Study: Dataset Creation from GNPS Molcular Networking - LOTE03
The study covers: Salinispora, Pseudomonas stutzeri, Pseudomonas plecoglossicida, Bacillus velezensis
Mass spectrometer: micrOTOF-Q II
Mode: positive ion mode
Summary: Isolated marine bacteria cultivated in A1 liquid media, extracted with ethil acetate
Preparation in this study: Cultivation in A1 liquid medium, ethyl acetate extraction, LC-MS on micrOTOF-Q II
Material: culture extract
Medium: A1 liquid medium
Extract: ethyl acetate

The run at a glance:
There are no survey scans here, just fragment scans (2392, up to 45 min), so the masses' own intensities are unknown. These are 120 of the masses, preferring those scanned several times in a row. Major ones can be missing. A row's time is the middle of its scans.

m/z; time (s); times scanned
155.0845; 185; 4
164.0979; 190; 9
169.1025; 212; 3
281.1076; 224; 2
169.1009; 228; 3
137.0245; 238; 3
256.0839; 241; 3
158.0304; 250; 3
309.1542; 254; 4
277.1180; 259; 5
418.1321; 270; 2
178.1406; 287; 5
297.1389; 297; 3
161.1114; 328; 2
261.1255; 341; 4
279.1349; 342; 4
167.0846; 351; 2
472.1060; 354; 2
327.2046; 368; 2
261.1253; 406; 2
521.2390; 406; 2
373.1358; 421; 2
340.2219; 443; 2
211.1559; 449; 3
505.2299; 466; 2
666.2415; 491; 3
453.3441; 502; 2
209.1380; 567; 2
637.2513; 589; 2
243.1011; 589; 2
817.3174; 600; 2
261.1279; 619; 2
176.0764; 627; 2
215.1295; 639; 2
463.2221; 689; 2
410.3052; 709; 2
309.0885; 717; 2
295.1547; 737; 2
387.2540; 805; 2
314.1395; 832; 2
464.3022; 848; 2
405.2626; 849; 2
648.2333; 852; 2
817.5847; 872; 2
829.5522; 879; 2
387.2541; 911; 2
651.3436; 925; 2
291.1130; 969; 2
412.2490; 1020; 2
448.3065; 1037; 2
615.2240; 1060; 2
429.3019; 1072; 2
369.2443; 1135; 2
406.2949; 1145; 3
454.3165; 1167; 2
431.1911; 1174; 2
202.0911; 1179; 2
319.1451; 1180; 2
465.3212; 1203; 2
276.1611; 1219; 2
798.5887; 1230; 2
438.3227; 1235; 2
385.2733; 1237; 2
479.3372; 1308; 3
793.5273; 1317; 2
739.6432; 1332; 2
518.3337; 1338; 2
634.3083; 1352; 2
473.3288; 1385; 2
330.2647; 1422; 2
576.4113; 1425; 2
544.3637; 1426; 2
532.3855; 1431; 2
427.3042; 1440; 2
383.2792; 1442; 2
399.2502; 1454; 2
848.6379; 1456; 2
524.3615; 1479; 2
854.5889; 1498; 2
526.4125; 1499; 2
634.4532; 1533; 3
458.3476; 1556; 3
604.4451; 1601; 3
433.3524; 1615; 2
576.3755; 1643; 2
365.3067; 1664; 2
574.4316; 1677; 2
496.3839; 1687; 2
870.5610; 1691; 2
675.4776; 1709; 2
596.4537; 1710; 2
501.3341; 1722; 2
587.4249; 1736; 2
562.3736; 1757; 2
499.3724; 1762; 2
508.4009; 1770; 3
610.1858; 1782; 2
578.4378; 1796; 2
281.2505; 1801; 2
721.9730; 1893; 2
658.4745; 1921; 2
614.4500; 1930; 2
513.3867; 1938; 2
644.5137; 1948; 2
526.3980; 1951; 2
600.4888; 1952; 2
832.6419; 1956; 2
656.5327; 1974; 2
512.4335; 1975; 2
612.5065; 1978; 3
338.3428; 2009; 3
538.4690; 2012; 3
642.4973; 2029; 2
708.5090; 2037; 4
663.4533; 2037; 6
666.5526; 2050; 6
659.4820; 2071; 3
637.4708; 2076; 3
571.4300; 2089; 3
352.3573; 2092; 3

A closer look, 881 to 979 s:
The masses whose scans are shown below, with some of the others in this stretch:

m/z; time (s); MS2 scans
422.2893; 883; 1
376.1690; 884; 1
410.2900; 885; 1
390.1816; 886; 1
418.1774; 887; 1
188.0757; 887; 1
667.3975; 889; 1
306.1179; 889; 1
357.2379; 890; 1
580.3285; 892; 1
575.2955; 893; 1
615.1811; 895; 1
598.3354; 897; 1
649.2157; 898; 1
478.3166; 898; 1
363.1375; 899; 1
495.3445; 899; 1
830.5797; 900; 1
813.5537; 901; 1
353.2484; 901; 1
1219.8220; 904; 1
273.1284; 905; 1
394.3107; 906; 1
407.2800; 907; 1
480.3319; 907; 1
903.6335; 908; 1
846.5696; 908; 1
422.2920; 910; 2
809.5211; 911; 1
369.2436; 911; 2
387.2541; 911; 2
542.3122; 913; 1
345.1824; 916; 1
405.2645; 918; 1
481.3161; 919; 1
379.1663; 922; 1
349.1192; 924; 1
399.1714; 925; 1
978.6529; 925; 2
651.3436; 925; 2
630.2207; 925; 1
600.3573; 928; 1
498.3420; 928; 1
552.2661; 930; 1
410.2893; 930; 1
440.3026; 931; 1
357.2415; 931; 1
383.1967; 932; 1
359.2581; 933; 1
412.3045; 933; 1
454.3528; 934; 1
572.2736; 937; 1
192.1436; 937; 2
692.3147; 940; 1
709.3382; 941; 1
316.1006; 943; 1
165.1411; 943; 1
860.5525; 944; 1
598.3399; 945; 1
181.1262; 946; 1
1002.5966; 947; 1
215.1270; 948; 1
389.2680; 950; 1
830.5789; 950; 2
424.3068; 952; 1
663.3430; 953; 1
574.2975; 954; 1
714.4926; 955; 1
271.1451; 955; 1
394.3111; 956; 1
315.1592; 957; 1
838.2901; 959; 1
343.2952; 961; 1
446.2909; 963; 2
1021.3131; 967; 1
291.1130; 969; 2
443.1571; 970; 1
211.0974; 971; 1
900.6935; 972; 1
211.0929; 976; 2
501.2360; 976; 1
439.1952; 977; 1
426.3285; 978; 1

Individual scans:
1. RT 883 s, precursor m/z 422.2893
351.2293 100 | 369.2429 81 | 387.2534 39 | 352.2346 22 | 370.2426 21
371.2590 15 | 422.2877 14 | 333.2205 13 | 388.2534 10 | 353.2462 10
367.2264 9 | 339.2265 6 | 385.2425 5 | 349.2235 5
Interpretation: Likely formula C24H36O5 ([M+NH4]+, ion C24H40NO5+).

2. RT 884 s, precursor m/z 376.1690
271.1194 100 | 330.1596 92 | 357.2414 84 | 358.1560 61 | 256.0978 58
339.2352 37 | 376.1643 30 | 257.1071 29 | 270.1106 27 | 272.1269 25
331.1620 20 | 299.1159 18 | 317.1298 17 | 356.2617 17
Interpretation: Tentative composition C19H23FN3O4+. Likely class: Quinolines and derivatives.
Chance of each structure for C19H22FN3O4 [M+H]+: CCn1cc(C(=O)O)c(=O)c2cc(F)c(N3CCN(CC(C)=O)CC3)cc21, p=13%; something else, p=87%
Annotated peaks: 376.1643 C19H23FN3O4+ (precursor); 358.1560 C19H21FN3O3+; 330.1596 C18H21FN3O2+; 317.1298 C17H18FN2O3+; 299.1159 C17H17NO4+•; 272.1269 C16H18NO3+; 271.1194 C16H17NO3+•

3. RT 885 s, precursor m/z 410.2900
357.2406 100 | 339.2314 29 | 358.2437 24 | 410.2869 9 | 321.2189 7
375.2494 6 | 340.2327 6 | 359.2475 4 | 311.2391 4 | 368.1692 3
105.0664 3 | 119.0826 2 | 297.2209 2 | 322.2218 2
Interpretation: Likely formula C23H36O5 ([M+NH4]+, ion C23H40NO5+). Likely class: Steroids and steroid derivatives.
Chance of each structure for C23H36O5 [M+NH4]+: CC(CC(=O)O)C1CCC2C3C(O)CC4CC(=O)CCC4(C)C3CC(O)C12C, p=33%; CC12CCC(=O)CC1CC(O)C1C2CC(O)C2(C)C(CCCC(=O)O)CCC12, p=7%; something else, p=60%
Annotated peaks: 410.2869 C23H40NO5+ (precursor); 357.2406 C23H33O3+; 339.2314 C23H31O2+

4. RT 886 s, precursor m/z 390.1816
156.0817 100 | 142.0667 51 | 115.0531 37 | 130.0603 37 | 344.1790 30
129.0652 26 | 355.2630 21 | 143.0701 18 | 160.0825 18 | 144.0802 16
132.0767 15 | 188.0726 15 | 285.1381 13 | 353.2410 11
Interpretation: Fragments with one fitting formula: 156.0817 C11H10N+.

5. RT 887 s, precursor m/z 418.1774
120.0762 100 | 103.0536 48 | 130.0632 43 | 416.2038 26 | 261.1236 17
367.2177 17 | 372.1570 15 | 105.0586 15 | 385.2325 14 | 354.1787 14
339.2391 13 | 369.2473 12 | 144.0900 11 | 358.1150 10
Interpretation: Unknown.

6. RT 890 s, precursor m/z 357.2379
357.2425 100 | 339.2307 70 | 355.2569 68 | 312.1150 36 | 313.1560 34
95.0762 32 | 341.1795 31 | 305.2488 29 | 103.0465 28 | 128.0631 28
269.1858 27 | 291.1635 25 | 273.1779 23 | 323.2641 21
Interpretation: Not annotated.

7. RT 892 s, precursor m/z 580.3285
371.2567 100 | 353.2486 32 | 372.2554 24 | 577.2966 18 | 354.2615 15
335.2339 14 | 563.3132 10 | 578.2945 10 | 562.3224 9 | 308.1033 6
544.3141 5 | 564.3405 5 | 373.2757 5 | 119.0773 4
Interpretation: Ranked ion formulas (unconfirmed): C29H51NNaO7S+, score 0.10.

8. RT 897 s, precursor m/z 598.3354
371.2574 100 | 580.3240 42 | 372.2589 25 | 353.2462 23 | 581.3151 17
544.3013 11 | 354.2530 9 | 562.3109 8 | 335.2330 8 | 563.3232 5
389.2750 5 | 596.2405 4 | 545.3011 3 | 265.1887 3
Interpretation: Precursor loses H2O to 580.3240, 3 H2O to 544.3013.

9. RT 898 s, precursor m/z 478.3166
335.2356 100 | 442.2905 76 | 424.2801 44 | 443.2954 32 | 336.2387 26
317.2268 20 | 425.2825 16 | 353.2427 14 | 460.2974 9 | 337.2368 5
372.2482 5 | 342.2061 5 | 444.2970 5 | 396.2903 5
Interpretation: Ion formula C27H44NO6+; adduct and structure open. Likely class: Steroids and steroid derivatives.
Annotated peaks: 424.2801 C24H40O6+•; 396.2903 C26H38NO2+; 337.2368 C20H33O4+; 335.2356 C24H31O+; 317.2268 C24H29+

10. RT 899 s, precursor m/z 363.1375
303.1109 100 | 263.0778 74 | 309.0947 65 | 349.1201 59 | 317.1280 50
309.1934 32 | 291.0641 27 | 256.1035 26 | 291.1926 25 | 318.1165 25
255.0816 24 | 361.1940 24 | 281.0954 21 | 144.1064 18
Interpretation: Precursor loses CH3NO to 318.1165.

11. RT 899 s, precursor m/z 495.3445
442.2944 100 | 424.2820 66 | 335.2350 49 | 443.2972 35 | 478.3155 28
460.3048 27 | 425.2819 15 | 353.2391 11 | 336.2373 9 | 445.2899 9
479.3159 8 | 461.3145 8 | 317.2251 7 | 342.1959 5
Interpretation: Likely formula C27H43NO6 ([M+NH4]+, ion C27H47N2O6+).
Annotated peaks: 478.3155 C27H44NO6+; 460.3048 C27H42NO5+; 442.2944 C27H40NO4+; 425.2819 C26H37N2O3+; 424.2820 C24H40O6+•; 317.2251 C24H29+

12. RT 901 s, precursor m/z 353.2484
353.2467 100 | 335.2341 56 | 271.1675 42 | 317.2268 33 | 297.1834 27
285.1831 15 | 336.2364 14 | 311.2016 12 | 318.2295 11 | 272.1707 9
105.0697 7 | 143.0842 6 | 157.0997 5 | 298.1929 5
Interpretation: Ion formula C24H33O2+; adduct and structure open. Possibly formed in the source.

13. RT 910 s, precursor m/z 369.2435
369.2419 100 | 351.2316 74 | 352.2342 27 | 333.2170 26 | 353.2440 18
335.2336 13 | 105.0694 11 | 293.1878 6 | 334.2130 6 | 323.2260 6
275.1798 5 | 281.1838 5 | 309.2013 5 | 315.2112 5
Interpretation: Likely formula C24H32O3 ([M+H]+, ion C24H33O3+). Likely class: Steroids and steroid derivatives.
Annotated peaks: 369.2419 C24H33O3+ (precursor); 351.2316 C24H31O2+; 315.2112 C24H27+; 275.1798 C21H23+; 105.0694 C8H9+

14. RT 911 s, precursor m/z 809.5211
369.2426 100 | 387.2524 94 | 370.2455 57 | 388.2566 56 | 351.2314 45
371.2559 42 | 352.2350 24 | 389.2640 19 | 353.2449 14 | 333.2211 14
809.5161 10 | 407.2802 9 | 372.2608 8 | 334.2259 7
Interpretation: Tentative composition C48H73O10+. This ion alone may not settle the call.
Annotated peaks: 809.5161 C48H73O10+ (precursor); 407.2802 C24H39O5+; 387.2524 C24H35O4+; 371.2559 C24H35O3+; 369.2426 C24H33O3+; 351.2314 C24H31O2+; 333.2211 C24H29O+

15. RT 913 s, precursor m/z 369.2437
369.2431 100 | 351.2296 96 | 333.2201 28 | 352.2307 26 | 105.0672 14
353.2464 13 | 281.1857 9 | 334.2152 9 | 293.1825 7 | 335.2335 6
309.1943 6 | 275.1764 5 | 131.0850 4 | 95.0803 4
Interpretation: Tentative composition C24H33O3+.

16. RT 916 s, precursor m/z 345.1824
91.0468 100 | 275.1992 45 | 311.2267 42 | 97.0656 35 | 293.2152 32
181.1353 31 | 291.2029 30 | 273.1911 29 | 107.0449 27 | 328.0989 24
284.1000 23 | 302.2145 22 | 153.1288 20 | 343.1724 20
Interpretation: Fragments with one fitting formula: 97.0656 C6H9O+.

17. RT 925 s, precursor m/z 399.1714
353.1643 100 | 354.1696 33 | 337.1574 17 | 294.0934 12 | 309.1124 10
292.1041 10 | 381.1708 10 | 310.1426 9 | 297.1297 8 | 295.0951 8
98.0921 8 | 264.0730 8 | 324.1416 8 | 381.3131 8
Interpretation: Ranked ion formulas (unconfirmed): C22H24FN2O4+, score 0.37. Precursor loses CH2O2 to 353.1643.

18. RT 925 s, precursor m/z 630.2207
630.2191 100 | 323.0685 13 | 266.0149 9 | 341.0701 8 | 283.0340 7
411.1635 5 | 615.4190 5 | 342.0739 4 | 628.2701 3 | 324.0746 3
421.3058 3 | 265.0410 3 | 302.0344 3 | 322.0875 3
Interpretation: Unknown.

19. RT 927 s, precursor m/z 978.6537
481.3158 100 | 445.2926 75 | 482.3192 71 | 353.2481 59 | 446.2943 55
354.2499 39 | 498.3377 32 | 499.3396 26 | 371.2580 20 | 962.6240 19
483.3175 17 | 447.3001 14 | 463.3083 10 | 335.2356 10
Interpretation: Likely formula C27H44O7 ([2M+NH4]+, ion C54H92NO14+). This ion alone may not settle the call.
Annotated peaks: 962.6240 C53H88NO14+; 498.3377 C34H44NO2+; 482.3192 C34H42O2+•; 481.3158 C27H45O7+; 446.2943 C34H38+•; 371.2580 C24H35O3+; 354.2499 C16H36NO7+; 353.2481 C24H33O2+; 335.2356 C24H31O+

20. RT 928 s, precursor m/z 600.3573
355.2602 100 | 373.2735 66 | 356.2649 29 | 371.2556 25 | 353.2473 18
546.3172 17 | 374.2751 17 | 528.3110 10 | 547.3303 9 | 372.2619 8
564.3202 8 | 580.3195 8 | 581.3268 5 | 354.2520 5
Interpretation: Not annotated.

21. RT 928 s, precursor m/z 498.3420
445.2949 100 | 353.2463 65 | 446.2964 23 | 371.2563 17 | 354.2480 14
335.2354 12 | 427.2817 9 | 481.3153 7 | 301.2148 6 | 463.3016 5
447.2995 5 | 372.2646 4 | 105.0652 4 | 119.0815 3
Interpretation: Elutes with scan 19, and together they fit one molecule, C27H44O7, as [2M+NH4]+ there and [M+NH4]+ here. The ion is then C27H48NO7+.
Chance of each structure for C27H44O7 [M+NH4]+: CC(CCC(=O)OCC(O)CO)C1CCC2C3C(=O)CC4CC(O)CCC4(C)C3CC(O)C12C (in silico), p=20%; something else, p=80%
Annotated peaks: 481.3153 C27H45O7+; 445.2949 C27H41O5+; 371.2563 C24H35O3+; 353.2463 C24H33O2+; 335.2354 C24H31O+

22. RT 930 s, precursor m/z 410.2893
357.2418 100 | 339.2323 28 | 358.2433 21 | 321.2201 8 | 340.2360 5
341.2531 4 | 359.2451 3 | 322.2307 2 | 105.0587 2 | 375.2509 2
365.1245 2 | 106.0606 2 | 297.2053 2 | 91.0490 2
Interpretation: Ranked ion formulas (unconfirmed): C23H40NO5+, score 0.23.

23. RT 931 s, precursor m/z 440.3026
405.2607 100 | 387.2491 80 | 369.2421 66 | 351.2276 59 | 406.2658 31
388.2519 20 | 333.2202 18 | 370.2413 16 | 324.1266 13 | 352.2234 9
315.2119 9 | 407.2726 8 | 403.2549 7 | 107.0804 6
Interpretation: Likely formula C24H38O6 ([M+NH4]+, ion C24H42NO6+).

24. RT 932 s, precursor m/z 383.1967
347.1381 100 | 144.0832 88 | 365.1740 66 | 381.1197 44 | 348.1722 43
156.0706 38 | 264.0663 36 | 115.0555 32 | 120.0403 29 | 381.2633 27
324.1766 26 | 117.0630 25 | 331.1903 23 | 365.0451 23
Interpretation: Tentative composition C22H27N2O4+. Much of the strong signal is not assigned to this ion.

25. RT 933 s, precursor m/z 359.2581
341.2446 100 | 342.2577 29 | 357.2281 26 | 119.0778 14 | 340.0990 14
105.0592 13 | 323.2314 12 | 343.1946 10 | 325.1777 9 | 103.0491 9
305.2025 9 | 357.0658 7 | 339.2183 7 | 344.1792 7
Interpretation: Tentative composition C23H35O3+.

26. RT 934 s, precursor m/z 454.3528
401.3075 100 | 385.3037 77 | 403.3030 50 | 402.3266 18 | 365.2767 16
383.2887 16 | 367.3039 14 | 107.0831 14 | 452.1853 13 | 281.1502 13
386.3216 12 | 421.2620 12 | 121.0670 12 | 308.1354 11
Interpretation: Tentative composition C26H48NO5+. Much of the strong signal is not assigned to this ion.

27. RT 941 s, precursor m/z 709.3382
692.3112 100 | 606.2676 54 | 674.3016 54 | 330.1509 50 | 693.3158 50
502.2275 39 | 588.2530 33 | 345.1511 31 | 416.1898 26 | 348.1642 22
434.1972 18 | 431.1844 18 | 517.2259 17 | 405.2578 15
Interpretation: Ranked ion formulas (unconfirmed): C44H45N4O5+, score 0.17; C42H46N4NaO5+, score 0.16. Precursor loses NH3 to 692.3112, H2O + NH3 to 674.3016.

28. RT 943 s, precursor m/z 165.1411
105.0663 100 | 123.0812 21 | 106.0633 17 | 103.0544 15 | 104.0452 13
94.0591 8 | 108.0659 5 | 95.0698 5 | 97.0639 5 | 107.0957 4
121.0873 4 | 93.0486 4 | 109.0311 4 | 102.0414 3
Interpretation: No annotation.

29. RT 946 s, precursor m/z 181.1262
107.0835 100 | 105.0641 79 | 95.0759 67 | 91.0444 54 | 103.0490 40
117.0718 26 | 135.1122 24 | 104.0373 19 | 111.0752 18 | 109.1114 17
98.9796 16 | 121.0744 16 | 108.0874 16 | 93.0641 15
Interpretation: Unassigned.

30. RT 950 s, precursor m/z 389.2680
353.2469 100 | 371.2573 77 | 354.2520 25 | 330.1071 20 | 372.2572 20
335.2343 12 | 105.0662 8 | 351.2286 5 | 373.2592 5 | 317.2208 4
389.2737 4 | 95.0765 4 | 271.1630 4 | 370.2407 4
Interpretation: Likely formula C24H36O4 ([M+H]+, ion C24H37O4+). Likely class: Steroids and steroid derivatives.
Annotated peaks: 389.2737 C24H37O4+ (precursor); 371.2573 C24H35O3+; 353.2469 C24H33O2+

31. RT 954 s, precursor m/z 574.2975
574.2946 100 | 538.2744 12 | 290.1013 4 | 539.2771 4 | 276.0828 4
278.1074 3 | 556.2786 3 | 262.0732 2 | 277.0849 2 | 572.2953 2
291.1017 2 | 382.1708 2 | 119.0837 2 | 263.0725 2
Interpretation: Precursor loses 2 H2O to 538.2744.

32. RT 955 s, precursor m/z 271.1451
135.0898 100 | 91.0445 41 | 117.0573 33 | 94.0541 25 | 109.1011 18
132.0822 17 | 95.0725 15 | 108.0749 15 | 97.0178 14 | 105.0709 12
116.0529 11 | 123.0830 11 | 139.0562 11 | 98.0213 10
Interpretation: Fragments with one fitting formula: 109.1011 C8H13+, 105.0709 C8H9+.

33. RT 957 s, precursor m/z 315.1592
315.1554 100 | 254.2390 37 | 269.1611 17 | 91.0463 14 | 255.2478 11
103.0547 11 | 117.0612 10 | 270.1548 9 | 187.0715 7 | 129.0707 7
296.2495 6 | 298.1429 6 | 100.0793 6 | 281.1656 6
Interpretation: Fragments with one fitting formula: 129.0707 C10H9+, 103.0547 C8H7+.

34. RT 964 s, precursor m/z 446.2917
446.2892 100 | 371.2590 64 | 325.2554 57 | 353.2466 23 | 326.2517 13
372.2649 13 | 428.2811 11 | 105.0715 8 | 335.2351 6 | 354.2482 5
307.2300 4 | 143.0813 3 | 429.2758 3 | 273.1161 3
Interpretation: Likely formula C26H39NO5 ([M+H]+, ion C26H40NO5+). Likely class: Steroids and steroid derivatives.
Annotated peaks: 446.2892 C26H40NO5+ (precursor); 428.2811 C26H38NO4+; 371.2590 C24H35O3+; 353.2466 C24H33O2+; 335.2351 C24H31O+

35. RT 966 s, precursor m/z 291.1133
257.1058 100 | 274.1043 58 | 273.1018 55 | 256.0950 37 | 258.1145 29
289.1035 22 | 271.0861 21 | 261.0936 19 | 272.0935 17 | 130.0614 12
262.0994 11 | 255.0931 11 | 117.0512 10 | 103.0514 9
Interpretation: Likely formula C18H14N2O2 ([M+H]+, ion C18H15N2O2+).

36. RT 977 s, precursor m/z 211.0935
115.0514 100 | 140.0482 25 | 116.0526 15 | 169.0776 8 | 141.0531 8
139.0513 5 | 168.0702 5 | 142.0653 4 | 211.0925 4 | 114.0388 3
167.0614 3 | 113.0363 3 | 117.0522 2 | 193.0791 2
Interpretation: Ranked ion formulas (unconfirmed): C6H15N2O6+, score 0.21.

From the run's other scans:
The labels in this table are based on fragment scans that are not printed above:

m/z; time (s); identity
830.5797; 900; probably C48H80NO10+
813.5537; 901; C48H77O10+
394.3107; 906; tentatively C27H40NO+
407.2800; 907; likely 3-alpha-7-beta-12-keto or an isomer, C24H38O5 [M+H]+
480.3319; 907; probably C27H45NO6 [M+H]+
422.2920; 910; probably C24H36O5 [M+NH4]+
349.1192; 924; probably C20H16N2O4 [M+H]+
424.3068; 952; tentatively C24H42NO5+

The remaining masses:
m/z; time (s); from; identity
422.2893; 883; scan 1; probably C24H36O5 [M+NH4]+
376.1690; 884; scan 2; tentatively C19H23FN3O4+
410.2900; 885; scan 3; probably C23H36O5 [M+NH4]+
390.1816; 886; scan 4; unknown
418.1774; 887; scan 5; unknown
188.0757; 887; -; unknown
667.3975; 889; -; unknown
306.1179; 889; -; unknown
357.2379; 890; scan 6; unknown
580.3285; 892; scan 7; unknown
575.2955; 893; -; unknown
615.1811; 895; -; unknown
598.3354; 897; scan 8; unknown
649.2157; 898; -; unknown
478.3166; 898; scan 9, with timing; probably [M+H]+ of the molecule that gives 495.3445 (C27H43NO6)
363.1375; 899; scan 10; unknown
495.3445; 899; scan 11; probably C27H43NO6 [M+NH4]+
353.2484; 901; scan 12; probably C24H33O2+
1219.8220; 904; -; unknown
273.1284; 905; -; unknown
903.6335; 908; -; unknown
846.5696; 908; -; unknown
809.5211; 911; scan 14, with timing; probably [2M+H]+ of the molecule that gives 422.2920 (C24H36O5)
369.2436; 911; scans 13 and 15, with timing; probably [M+H-2H2O]+ of the molecule that gives 422.2920 (C24H36O5)
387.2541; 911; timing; probably [M+H-H2O]+ of the molecule that gives 422.2920 (C24H36O5)
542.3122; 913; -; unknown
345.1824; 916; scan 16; unknown
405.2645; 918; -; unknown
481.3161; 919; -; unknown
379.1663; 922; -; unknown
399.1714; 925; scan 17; unknown
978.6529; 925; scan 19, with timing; probably [2M+NH4]+ of the molecule that gives 498.3420 (C27H44O7)
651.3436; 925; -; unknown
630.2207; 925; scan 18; unknown
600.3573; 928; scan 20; unknown
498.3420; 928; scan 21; probably C27H44O7 [M+NH4]+
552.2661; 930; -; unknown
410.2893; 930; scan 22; unknown
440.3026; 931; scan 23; probably C24H38O6 [M+NH4]+
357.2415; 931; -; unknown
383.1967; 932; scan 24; tentatively C22H27N2O4+ (the spectrum may be mixed)
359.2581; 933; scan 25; tentatively C23H35O3+
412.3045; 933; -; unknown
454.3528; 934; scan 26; tentatively C26H48NO5+ (the spectrum may be mixed)
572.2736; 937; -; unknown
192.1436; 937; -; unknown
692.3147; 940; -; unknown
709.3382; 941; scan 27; unknown
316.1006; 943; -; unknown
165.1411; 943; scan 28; unknown
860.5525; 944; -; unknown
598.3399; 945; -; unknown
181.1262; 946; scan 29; unknown
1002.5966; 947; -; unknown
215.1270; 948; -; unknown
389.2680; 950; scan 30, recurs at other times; probably C24H36O4 [M+H]+ (perhaps background, or a peak's tail)
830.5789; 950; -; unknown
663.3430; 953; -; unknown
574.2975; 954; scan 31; unknown
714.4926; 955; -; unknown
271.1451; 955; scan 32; unknown
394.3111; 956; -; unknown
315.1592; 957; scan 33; unknown
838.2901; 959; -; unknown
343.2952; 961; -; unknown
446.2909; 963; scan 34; probably C26H39NO5 [M+H]+
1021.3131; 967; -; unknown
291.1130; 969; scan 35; probably C18H14N2O2 [M+H]+
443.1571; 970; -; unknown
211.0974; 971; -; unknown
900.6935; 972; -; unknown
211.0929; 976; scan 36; unknown
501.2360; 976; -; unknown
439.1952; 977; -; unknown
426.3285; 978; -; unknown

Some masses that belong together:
- At 899 s, 2 masses probably come from one molecule, C27H43NO6: 495.3445 [M+NH4]+ and 478.3166 [M+H]+.
- At 910 s, 4 masses probably come from one molecule, C24H36O5: 422.2920 [M+NH4]+, 387.2541 [M+H-H2O]+, 369.2436 [M+H-2H2O]+ and 809.5211 [2M+H]+.
- At 928 s, 2 masses probably come from one molecule, C27H44O7: 498.3420 [M+NH4]+ and 978.6529 [2M+NH4]+.